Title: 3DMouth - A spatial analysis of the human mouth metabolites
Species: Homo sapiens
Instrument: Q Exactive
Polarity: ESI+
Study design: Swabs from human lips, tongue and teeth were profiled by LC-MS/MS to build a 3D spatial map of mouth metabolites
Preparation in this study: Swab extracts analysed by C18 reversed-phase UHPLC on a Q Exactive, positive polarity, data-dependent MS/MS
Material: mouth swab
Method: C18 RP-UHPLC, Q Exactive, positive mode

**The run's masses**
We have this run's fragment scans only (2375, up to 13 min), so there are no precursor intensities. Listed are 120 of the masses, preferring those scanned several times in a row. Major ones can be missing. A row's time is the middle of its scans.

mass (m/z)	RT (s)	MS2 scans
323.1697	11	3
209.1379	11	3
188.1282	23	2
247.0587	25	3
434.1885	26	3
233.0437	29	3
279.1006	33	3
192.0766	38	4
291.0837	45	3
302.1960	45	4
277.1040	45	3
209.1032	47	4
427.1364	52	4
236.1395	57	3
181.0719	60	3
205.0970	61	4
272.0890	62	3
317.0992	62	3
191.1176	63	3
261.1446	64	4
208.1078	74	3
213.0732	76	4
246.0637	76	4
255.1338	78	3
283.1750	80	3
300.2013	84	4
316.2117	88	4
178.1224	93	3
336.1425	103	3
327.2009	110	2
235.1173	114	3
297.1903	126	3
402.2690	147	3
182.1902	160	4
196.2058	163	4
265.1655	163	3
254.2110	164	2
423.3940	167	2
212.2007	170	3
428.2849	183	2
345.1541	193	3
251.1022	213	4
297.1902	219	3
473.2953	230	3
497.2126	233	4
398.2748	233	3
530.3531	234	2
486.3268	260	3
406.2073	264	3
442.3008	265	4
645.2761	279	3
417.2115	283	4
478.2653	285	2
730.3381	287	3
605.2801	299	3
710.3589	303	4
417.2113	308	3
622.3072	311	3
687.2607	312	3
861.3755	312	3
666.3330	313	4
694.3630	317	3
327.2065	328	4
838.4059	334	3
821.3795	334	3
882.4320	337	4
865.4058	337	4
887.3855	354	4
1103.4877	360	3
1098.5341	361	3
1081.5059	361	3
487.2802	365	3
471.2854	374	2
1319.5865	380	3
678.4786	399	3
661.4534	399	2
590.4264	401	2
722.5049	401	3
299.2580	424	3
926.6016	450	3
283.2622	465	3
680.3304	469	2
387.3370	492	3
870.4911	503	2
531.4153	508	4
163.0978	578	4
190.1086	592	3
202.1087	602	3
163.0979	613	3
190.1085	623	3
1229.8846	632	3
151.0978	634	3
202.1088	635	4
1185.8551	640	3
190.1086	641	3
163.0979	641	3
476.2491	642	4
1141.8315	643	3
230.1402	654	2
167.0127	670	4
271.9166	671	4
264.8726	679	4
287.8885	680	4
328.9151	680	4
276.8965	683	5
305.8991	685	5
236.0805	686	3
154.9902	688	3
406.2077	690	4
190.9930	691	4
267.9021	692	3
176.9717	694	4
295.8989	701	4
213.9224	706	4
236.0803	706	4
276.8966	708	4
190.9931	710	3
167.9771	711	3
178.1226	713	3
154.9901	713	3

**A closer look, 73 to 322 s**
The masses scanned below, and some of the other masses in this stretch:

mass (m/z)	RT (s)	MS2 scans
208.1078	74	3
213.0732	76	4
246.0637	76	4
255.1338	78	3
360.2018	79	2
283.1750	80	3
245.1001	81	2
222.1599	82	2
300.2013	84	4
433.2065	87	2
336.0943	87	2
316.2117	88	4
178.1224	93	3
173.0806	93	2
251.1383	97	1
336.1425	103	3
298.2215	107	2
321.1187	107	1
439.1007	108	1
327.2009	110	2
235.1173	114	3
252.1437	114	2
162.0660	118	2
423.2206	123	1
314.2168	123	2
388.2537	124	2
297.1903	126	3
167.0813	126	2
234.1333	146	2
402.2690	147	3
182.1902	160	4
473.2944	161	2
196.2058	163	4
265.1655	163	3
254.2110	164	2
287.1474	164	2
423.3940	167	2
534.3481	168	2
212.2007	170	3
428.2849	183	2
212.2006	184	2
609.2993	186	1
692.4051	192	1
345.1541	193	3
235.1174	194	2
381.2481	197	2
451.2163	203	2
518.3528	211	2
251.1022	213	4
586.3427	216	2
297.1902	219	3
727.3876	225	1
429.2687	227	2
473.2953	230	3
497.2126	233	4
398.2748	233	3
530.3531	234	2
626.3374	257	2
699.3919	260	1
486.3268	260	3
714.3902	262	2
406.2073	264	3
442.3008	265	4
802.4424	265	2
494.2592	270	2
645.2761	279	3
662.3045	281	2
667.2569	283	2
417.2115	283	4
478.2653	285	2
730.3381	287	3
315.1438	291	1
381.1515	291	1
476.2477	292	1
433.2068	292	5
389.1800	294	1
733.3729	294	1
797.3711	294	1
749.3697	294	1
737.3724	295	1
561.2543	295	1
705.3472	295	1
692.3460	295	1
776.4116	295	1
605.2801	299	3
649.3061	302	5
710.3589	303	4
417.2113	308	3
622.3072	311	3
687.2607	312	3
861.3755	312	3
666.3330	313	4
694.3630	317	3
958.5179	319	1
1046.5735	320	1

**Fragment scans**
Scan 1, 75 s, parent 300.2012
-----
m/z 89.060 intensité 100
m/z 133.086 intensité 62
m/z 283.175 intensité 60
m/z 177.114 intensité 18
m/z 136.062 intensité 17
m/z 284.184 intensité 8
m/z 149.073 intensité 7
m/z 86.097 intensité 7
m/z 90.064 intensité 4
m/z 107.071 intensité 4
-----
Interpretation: [M+NH4]+ of C12H26O7: Hexaethylene glycol, OCCOCCOCCOCCOCCOCCO. (p = 0.92). Likely class: Organooxygen compounds.
Structure candidates for C12H26O7 [M+NH4]+, most likely first: Hexaethylene glycol, OCCOCCOCCOCCOCCOCCO (92%); not listed (8%)
Peaks: m/z 283.175 C12H27O7+ (NH3 lost); m/z 133.086 C6H13O3+; m/z 89.060 C4H9O2+

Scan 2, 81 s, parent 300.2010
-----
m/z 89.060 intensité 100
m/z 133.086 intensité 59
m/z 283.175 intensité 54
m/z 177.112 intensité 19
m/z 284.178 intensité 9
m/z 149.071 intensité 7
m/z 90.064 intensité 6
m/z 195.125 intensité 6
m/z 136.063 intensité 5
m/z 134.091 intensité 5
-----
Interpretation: [M+NH4]+ of C12H26O7: Hexaethylene glycol, OCCOCCOCCOCCOCCOCCO. (p = 0.92). Likely class: Organooxygen compounds.
Structure candidates for C12H26O7 [M+NH4]+, most likely first: Hexaethylene glycol, OCCOCCOCCOCCOCCOCCO (92%); not listed (8%)
Peaks: m/z 283.175 C12H27O7+ (NH3 lost); m/z 133.086 C6H13O3+; m/z 89.060 C4H9O2+

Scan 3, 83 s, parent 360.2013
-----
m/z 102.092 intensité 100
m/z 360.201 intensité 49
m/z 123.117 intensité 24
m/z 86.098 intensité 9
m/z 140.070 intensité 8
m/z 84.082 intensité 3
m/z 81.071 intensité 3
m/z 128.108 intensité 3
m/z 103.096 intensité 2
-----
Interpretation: C17H30NO7+; most likely C17H29NO7 as [M+H]+. No structure assigned. (p = 0.91).
Structure candidates for C17H29NO7 [M+H]+, most likely first: CC1(C)CC(OC(=O)CC(CC(=O)O)C(=O)O)CC(C)(C)N1CCO (in silico) (13%); not listed (87%)
Peaks: m/z 360.201 precursor; m/z 123.117 C9H15+; m/z 102.092 C5H12NO+

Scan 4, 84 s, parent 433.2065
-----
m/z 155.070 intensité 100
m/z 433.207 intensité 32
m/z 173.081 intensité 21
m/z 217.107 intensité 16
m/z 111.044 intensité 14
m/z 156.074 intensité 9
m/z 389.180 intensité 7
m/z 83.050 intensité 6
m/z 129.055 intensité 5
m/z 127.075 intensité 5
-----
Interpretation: Ion formula C20H33O10+; adduct and structure open. (p = 0.94). Likely class: Carboxylic acids and derivatives.
Peaks: m/z 433.207 precursor; m/z 389.180 C18H29O9+ (C2H4O lost); m/z 217.107 C10H17O5+; m/z 173.081 C8H13O4+; m/z 129.055 C6H9O3+; m/z 127.075 C7H11O2+; m/z 111.044 C6H7O2+; m/z 83.050 C5H7O+

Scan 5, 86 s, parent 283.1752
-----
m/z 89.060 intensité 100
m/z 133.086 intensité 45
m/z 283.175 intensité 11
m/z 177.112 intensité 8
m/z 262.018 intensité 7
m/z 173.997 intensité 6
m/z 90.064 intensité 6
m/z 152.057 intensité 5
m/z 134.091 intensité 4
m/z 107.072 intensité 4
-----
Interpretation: Elutes with scan 1, and the two masses fit one molecule, C12H26O7, as [M+NH4]+ there and [M+H]+ here. C12H26O7, seen as [M+H]+. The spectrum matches Hexaethylene glycol, OCCOCCOCCOCCOCCOCCO (MSI level 2). (Organooxygen compounds).
Peaks: m/z 283.175 precursor; m/z 177.112 C8H17O4+; m/z 133.086 C6H13O3+; m/z 89.060 C4H9O2+

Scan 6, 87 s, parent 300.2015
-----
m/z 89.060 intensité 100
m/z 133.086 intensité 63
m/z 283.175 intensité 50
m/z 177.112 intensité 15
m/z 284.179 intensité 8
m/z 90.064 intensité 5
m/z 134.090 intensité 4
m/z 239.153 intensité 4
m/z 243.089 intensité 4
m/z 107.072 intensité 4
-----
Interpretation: [M+NH4]+ of C12H26O7: Hexaethylene glycol, OCCOCCOCCOCCOCCOCCO. (p = 0.93). Likely class: Organooxygen compounds.
Structure candidates for C12H26O7 [M+NH4]+, most likely first: Hexaethylene glycol, OCCOCCOCCOCCOCCOCCO (93%); not listed (7%)
Peaks: m/z 283.175 C12H27O7+ (NH3 lost); m/z 133.086 C6H13O3+; m/z 89.060 C4H9O2+

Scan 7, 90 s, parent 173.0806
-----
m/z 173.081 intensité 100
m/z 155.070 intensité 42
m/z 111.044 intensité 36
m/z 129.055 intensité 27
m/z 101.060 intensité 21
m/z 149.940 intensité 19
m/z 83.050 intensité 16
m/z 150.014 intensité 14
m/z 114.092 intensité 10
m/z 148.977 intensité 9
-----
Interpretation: Ion formula C8H13O4+; adduct and structure open. May be an in-source fragment. (p = 0.99).
Peaks: m/z 173.081 precursor; m/z 129.055 C6H9O3+ (C2H4O lost); m/z 111.044 C6H7O2+ (C2H6O2 lost); m/z 101.060 C5H9O2+ (C3H4O2 lost); m/z 83.050 C5H7O+ (C3H6O3 lost)

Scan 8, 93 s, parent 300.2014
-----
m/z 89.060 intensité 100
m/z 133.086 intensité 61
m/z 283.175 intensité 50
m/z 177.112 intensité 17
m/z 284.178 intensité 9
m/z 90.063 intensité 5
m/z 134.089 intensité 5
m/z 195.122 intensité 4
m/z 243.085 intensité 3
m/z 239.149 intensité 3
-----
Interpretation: [M+NH4]+ of C12H26O7: Hexaethylene glycol, OCCOCCOCCOCCOCCOCCO. (p = 0.93). Likely class: Organooxygen compounds.
Structure candidates for C12H26O7 [M+NH4]+, most likely first: Hexaethylene glycol, OCCOCCOCCOCCOCCOCCO (93%); not listed (7%)
Peaks: m/z 283.175 C12H27O7+ (NH3 lost); m/z 195.122 C8H19O5+; m/z 133.086 C6H13O3+; m/z 89.060 C4H9O2+

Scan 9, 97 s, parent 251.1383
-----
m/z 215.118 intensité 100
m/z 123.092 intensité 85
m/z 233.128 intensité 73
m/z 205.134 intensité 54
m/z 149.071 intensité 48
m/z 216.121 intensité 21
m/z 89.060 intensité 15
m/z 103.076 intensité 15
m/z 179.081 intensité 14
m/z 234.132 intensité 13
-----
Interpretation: C13H19N2O3+; most likely C13H18N2O3 as [M+H]+. No structure assigned. (p = 0.91).
Peaks: m/z 233.128 C13H17N2O2+ (H2O lost); m/z 215.118 C13H15N2O+ (2 H2O lost); m/z 205.134 C12H17N2O+ (CH2O2 lost); m/z 179.081 C9H11N2O2+ (C4H8O lost); m/z 149.071 C8H9N2O+; m/z 123.092 C7H11N2+; m/z 103.076 C5H11O2+

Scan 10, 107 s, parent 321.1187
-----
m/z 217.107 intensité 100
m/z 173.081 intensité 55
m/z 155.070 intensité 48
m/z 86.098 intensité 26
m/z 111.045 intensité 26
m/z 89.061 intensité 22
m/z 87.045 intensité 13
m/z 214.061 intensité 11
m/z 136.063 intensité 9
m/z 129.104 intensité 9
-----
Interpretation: Tentative formulas, best first: C14H17N4O5+, score 0.25.

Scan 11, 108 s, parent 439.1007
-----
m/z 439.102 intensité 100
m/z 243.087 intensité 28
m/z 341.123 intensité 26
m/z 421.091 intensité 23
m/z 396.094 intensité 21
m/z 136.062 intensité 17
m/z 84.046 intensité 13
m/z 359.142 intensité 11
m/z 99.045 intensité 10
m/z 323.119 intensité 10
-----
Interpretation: C17H20N4O8P+; most likely C17H19N4O8P as [M+H]+. No structure assigned.

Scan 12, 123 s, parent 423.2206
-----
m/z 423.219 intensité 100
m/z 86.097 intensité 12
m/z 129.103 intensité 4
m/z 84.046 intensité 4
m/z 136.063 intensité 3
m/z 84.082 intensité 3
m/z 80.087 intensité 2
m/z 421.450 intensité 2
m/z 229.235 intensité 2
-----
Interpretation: Small ions: 129.103 C6H13N2O+, 86.097 C5H12N+. Tentative formulas, best first: C26H32ClN2O+, score 0.29.

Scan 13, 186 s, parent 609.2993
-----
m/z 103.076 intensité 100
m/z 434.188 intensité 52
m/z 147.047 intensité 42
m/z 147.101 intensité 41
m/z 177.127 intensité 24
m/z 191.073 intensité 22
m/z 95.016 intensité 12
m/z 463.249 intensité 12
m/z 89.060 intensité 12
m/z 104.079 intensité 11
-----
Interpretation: Small ions: 103.076 C5H11O2+, 89.060 C4H9O2+.

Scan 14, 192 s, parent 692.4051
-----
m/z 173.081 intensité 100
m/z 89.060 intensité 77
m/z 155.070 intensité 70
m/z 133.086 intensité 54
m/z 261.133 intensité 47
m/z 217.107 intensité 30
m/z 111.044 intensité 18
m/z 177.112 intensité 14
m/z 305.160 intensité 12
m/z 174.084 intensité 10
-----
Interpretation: [M+NH4]+ of C30H58O16; a weak lead is O=C(O)CCCCC(=O)OCCOCCOCCOCCOCCOCCOCCOCCOCCOCCOCCOCCO or something close to it. (p = 0.51).
Structure candidates for C30H58O16 [M+NH4]+, most likely first: O=C(O)CCCCC(=O)OCCOCCOCCOCCOCCOCCOCCOCCOCCOCCOCCOCCO (37%); not listed (63%)
Peaks: m/z 305.160 C14H25O7+; m/z 261.133 C12H21O6+; m/z 217.107 C10H17O5+; m/z 177.112 C8H17O4+; m/z 173.081 C8H13O4+; m/z 133.086 C6H13O3+; m/z 111.044 C6H7O2+; m/z 89.060 C4H9O2+

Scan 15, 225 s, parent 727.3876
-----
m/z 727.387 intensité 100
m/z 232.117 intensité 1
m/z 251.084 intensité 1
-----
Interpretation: Tentative composition C32H64KO15+. Another ion of the same compound would help confirm this.

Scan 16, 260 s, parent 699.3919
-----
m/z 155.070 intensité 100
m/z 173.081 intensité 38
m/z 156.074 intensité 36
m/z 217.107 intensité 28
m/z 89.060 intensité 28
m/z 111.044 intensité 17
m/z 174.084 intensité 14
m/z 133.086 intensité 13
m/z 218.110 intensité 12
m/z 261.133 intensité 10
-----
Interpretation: Tentative composition C31H64KO14+. Another ion of the same compound would help confirm this. (p = 0.55).
Peaks: m/z 261.133 C12H21O6+; m/z 217.107 C10H17O5+; m/z 173.081 C8H13O4+; m/z 133.086 C6H13O3+; m/z 111.044 C6H7O2+; m/z 89.060 C4H9O2+

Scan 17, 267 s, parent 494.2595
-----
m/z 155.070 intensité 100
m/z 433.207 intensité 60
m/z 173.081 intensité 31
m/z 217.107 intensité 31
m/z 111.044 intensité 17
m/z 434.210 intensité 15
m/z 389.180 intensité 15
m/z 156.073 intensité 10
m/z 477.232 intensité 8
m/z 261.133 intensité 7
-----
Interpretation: C22H40NO11+; most likely C22H36O11 as [M+NH4]+. No structure assigned. (p = 0.89). Likely class: Carboxylic acids and derivatives.
Structure candidates for C22H36O11 [M+NH4]+, most likely first: O=C1CCCCC(=O)OCCOCCOC(=O)CCCCC(=O)OCCOCCOCCO1 (in silico) (9%); O=C1CCCCC(=O)OCCOC(=O)CCCCC(=O)OCCOCCOCCOCCO1 (in silico) (3%); not listed (88%)
Peaks: m/z 477.232 C22H37O11+ (NH3 lost); m/z 433.207 C20H33O10+ (C2H7NO lost); m/z 389.180 C18H29O9+; m/z 261.133 C12H21O6+; m/z 217.107 C10H17O5+; m/z 173.081 C8H13O4+; m/z 111.044 C6H7O2+

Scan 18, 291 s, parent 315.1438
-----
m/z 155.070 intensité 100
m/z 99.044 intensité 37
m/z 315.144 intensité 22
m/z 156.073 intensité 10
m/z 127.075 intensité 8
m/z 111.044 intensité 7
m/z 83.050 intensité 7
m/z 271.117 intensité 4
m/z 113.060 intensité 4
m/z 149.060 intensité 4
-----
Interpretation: Tentative formulas, best first: C15H23O7+, score 0.90. The first would be C15H22O7 as [M+H]+. If C15H23O7+: peaks explained: 127.075 C7H11O2+, 111.044 C6H7O2+, 99.044 C5H7O2+, 83.050 C5H7O+.

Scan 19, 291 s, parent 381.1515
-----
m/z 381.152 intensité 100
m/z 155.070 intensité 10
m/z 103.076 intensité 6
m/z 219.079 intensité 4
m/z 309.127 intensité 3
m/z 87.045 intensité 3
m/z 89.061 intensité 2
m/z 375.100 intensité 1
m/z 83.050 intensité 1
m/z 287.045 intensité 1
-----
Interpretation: Small ions: 103.076 C5H11O2+, 89.061 C4H9O2+, 87.045 C4H7O2+, 83.050 C5H7O+. Tentative formulas, best first: C15H29N2O5S2+, score 0.16; C17H26NaO8+, score 0.14.

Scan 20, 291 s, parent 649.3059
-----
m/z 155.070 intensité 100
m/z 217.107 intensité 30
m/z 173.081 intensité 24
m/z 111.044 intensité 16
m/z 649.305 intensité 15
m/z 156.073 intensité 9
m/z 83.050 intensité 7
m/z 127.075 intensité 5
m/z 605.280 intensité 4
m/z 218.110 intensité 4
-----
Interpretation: Tentative composition C30H49O15+. (p = 0.66).
Structure candidates for C30H48O15 [M+H]+, most likely first: O=C1CCCCC(=O)OCCOCCOC(=O)CCCCC(=O)OCCOCCOC(=O)CCCCC(=O)OCCOCCO1 (in silico) (22%); not listed (78%)
Peaks: m/z 649.305 precursor; m/z 217.107 C10H17O5+; m/z 173.081 C8H13O4+; m/z 127.075 C7H11O2+; m/z 111.044 C6H7O2+; m/z 83.050 C5H7O+

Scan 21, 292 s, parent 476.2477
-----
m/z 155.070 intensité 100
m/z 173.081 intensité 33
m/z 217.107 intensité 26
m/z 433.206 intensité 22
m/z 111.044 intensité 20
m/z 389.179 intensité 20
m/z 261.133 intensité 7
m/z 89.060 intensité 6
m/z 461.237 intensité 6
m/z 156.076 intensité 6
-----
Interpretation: Tentative composition C22H38NO10+. Another ion of the same compound would help confirm this. (p = 0.73).
Peaks: m/z 433.206 C20H33O10+ (C2H5N lost); m/z 389.179 C18H29O9+ (C4H9NO lost); m/z 261.133 C12H21O6+; m/z 217.107 C10H17O5+; m/z 173.081 C8H13O4+; m/z 111.044 C6H7O2+; m/z 89.060 C4H9O2+

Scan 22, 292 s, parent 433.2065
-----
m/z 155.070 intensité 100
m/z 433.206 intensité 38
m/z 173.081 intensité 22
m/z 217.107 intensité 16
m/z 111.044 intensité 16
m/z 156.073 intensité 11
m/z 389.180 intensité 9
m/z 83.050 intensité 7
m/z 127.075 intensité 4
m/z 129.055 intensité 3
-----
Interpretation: [M+H]+ of C20H32O10; best candidate, uncertain: 1,4,7,14,17,20-hexaoxacyclohexacosane-8,13,21,26-tetrone, O=C1CCCCC(=O)OCCOCCOC(=O)CCCCC(=O)OCCOCCO1. (p = 0.67). Likely class: Carboxylic acids and derivatives.
Structure candidates for C20H32O10 [M+H]+, most likely first: 1,4,7,14,17,20-hexaoxacyclohexacosane-8,13,21,26-tetrone, O=C1CCCCC(=O)OCCOCCOC(=O)CCCCC(=O)OCCOCCO1 (67%); not listed (33%)
Peaks: m/z 433.206 precursor; m/z 389.180 C18H29O9+ (C2H4O lost); m/z 217.107 C10H17O5+; m/z 173.081 C8H13O4+; m/z 127.075 C7H11O2+; m/z 111.044 C6H7O2+; m/z 83.050 C5H7O+

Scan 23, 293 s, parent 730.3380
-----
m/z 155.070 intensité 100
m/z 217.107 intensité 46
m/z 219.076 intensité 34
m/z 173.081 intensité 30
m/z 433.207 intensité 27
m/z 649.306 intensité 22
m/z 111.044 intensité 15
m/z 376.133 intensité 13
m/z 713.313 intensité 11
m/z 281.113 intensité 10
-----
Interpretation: Neutral losses: NH3 to 713.313. Small ions: 111.044 C6H7O2+. Tentative formulas, best first: C33H52N3O15+, score 0.30.

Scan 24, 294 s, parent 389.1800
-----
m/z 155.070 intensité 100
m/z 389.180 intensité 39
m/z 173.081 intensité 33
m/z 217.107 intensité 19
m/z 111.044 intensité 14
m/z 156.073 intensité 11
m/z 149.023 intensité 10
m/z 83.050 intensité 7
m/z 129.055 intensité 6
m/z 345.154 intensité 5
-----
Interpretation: [M+H]+ of C18H28O9; best candidate, uncertain: 1,4,7,14,17-pentaoxacyclotricosane-8,13,18,23-tetrone, O=C1CCCCC(=O)OCCOC(=O)CCCCC(=O)OCCOCCO1. (p = 0.65).
Structure candidates for C18H28O9 [M+H]+, most likely first: 1,4,7,14,17-pentaoxacyclotricosane-8,13,18,23-tetrone, O=C1CCCCC(=O)OCCOC(=O)CCCCC(=O)OCCOCCO1 (65%); not listed (35%)
Peaks: m/z 389.180 precursor; m/z 345.154 C16H25O8+ (C2H4O lost); m/z 217.107 C10H17O5+; m/z 173.081 C8H13O4+; m/z 149.023 C8H5O3+; m/z 129.055 C6H9O3+; m/z 111.044 C6H7O2+; m/z 83.050 C5H7O+

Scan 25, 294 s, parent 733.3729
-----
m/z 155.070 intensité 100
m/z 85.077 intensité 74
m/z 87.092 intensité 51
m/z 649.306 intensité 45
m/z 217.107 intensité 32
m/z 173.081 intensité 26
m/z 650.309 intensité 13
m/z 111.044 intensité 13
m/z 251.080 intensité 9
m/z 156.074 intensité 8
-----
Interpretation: Small ions: 111.044 C6H7O2+, 87.092 C4H11N2+, 85.077 C4H9N2+.

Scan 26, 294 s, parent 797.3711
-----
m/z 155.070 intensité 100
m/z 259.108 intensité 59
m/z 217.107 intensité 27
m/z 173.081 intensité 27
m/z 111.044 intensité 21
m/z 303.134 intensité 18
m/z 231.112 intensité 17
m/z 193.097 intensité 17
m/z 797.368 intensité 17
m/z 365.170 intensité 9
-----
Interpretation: Small ions: 111.044 C6H7O2+.

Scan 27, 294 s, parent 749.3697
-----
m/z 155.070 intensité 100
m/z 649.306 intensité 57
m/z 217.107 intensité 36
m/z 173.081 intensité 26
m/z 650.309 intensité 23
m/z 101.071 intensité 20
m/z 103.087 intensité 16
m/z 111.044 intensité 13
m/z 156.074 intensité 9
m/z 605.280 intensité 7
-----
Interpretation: Small ions: 111.044 C6H7O2+, 103.087 C4H11N2O+, 101.071 C4H9N2O+. Tentative formulas, best first: C34H57N2O16+, score 0.17.

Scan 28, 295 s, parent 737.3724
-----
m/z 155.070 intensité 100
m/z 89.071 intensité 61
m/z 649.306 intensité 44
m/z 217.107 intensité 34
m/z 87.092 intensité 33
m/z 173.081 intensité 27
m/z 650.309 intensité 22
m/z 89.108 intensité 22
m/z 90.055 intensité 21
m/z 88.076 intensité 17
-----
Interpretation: Small ions: 90.055 C3H8NO2+, 89.108 C4H13N2+, 89.071 C3H9N2O+, 88.076 C4H10NO+, 87.092 C4H11N2+.

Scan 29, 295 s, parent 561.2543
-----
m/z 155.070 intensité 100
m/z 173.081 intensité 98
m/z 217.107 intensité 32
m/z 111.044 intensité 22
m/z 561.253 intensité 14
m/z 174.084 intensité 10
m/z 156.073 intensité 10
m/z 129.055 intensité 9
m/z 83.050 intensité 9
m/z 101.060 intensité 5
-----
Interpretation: Tentative composition C26H41O13+. Another ion of the same compound would help confirm this. (p = 0.71).
Peaks: m/z 561.253 precursor; m/z 217.107 C10H17O5+; m/z 173.081 C8H13O4+; m/z 129.055 C6H9O3+; m/z 111.044 C6H7O2+; m/z 101.060 C5H9O2+; m/z 83.050 C5H7O+

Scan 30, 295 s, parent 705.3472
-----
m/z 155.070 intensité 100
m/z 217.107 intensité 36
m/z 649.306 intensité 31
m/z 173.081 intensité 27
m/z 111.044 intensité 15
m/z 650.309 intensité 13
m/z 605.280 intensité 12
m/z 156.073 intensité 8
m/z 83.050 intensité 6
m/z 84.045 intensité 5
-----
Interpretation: Small ions: 111.044 C6H7O2+, 84.045 C4H6NO+, 83.050 C5H7O+.

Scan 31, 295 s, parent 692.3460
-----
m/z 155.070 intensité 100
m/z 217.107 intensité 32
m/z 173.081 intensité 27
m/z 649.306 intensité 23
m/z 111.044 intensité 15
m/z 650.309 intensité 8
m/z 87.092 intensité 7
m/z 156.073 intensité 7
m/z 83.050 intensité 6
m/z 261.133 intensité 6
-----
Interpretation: Tentative composition C32H54NO15+. Another ion of the same compound would help confirm this. (p = 0.60).
Peaks: m/z 649.306 C30H49O15+ (C2H5N lost); m/z 261.133 C12H21O6+; m/z 217.107 C10H17O5+; m/z 173.081 C8H13O4+; m/z 111.044 C6H7O2+; m/z 83.050 C5H7O+

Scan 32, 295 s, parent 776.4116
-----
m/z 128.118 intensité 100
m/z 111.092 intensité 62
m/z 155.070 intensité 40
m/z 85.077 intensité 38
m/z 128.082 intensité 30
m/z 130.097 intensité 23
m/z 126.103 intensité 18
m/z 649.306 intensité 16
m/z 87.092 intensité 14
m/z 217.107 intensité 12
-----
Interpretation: Small ions: 130.097 C5H12N3O+, 128.118 C6H14N3+, 128.082 C5H10N3O+, 126.103 C6H12N3+, 111.092 C6H11N2+, 87.092 C4H11N2+, 85.077 C4H9N2+.

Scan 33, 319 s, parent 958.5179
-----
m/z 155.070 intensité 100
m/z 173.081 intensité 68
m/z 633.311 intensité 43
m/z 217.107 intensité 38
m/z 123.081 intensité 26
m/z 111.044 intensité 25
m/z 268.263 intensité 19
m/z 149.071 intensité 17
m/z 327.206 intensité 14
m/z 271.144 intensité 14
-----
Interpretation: Small ions: 111.044 C6H7O2+.

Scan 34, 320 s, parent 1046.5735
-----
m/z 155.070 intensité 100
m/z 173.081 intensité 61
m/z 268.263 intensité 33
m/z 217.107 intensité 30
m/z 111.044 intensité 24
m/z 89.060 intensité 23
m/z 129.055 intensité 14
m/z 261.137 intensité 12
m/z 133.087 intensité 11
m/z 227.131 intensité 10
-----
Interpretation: Small ions: 111.044 C6H7O2+, 89.060 C4H9O2+.

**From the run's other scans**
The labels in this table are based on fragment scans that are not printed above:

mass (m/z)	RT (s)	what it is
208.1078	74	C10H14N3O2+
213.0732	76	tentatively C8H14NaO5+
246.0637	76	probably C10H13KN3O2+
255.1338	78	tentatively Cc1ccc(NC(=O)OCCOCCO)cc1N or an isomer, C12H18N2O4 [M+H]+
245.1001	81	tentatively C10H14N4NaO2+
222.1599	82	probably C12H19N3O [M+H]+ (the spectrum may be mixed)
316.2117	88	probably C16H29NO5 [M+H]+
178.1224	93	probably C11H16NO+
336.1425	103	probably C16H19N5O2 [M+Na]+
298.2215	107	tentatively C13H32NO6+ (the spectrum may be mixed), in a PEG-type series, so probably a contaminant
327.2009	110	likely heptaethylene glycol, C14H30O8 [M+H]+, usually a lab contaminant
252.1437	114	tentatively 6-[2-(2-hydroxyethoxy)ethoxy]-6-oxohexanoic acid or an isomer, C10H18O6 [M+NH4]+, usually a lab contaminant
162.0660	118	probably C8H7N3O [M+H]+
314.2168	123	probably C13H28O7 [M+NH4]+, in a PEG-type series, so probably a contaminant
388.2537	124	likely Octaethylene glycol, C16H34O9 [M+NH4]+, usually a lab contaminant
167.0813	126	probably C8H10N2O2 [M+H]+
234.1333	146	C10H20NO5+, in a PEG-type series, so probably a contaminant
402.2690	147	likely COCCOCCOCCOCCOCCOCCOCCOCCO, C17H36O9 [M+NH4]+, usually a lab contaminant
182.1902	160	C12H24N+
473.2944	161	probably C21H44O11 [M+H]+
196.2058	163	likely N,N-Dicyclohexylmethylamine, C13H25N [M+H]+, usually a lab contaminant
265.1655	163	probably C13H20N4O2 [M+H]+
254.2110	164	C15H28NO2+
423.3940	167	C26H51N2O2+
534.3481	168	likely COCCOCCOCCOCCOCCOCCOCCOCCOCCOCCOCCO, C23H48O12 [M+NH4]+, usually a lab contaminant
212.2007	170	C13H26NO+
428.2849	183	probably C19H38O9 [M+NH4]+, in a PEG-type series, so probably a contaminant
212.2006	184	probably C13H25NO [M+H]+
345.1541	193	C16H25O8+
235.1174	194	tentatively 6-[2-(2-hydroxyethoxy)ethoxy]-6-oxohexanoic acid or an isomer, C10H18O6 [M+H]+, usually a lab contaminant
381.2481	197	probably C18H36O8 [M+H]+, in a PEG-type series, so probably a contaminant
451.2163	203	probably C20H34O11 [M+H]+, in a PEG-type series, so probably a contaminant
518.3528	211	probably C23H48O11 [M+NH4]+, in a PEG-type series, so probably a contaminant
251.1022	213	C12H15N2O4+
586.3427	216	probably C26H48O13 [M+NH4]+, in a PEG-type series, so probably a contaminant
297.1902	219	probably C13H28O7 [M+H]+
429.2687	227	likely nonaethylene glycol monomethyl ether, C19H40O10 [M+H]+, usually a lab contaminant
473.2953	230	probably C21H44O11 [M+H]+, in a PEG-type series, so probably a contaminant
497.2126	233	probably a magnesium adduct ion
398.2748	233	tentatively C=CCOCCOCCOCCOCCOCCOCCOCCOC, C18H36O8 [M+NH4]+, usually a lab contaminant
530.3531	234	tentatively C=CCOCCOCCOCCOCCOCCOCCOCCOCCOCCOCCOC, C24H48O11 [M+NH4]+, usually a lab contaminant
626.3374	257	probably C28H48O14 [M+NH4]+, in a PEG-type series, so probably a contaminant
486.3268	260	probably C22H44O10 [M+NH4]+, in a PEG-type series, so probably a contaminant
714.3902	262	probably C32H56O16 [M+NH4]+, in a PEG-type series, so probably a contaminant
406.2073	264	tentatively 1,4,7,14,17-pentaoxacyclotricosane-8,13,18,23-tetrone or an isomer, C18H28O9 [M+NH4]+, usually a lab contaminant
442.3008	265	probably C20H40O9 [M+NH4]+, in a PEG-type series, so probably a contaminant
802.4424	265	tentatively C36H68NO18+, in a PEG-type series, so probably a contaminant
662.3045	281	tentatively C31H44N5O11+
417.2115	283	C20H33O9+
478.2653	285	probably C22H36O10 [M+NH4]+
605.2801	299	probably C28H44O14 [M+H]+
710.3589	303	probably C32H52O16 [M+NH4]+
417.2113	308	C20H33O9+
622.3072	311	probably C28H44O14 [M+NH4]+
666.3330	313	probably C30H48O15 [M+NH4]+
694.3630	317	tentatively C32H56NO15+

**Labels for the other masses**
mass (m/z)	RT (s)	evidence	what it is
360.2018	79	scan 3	probably C17H29NO7 [M+H]+
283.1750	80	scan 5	putatively Hexaethylene glycol, C12H26O7 [M+H]+, usually a lab contaminant
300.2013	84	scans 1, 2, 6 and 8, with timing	probably [M+NH4]+ of the molecule that gives 283.1750 (putatively Hexaethylene glycol), usually a lab contaminant
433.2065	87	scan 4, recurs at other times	C20H33O10+ (perhaps background, or a peak's tail)
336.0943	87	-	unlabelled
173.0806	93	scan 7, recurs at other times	C8H13O4+ (perhaps background, or a peak's tail)
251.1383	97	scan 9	probably C13H18N2O3 [M+H]+
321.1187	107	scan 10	unlabelled
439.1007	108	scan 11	probably C17H19N4O8P [M+H]+
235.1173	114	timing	probably [M+H]+ of the molecule that gives 252.1437 (C10H18O6), usually a lab contaminant
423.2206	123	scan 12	unlabelled
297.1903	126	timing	probably [M+H]+ of the molecule that gives 314.2168 (C13H28O7), in a PEG-type series, so probably a contaminant
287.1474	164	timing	probably [M+Na]+ of the molecule that gives 265.1655 (C13H20N4O2)
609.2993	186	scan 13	unlabelled
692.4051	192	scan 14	tentatively O=C(O)CCCCC(=O)OCCOCCOCCOCCOCCOCCOCCOCCOCCOCCOCCOCCO or an isomer, C30H58O16 [M+NH4]+, usually a lab contaminant
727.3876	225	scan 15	tentatively C32H64KO15+, in a PEG-type series, so probably a contaminant
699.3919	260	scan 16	tentatively C31H64KO14+
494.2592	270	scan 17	probably C22H36O11 [M+NH4]+, in a PEG-type series, so probably a contaminant
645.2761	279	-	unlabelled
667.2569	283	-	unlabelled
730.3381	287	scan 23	unlabelled
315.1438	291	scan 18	unlabelled
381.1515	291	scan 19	unlabelled
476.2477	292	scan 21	tentatively C22H38NO10+
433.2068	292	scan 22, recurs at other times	tentatively 1,4,7,14,17,20-hexaoxacyclohexacosane-8,13,21,26-tetrone, C20H32O10 [M+H]+, usually a lab contaminant (perhaps background, or a peak's tail)
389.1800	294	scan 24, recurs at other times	tentatively 1,4,7,14,17-pentaoxacyclotricosane-8,13,18,23-tetrone, C18H28O9 [M+H]+, usually a lab contaminant (perhaps background, or a peak's tail)
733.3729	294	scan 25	unlabelled
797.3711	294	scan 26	unlabelled
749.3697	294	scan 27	unlabelled
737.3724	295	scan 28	unlabelled
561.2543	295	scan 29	tentatively C26H41O13+
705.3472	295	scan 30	unlabelled
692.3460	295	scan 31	tentatively C32H54NO15+
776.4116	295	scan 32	unlabelled
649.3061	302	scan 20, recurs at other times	tentatively C30H49O15+ (perhaps background, or a peak's tail)
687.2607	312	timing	probably [M+K]+ of the molecule that gives 666.3330 (C30H48O15)
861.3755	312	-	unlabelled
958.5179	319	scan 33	unlabelled
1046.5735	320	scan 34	unlabelled

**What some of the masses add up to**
- At 80 s, 2 masses probably come from one molecule, putatively Hexaethylene glycol (C12H26O7), usually a lab contaminant: 283.1750 [M+H]+ and 300.2013 [M+NH4]+.
- At 114 s, 2 masses probably come from one molecule, tentatively 6-[2-(2-hydroxyethoxy)ethoxy]-6-oxohexanoic acid or an isomer (C10H18O6), usually a lab contaminant: 252.1437 [M+NH4]+ and 235.1173 [M+H]+.
- At 123 s, 2 masses probably come from one molecule, C13H28O7, in a PEG-type series, so probably a contaminant: 314.2168 [M+NH4]+ and 297.1903 [M+H]+.
- At 163 s, 2 masses probably come from one molecule, C13H20N4O2: 265.1655 [M+H]+ and 287.1474 [M+Na]+.
- At 313 s, 2 masses probably come from one molecule, C30H48O15: 666.3330 [M+NH4]+ and 687.2607 [M+K]+.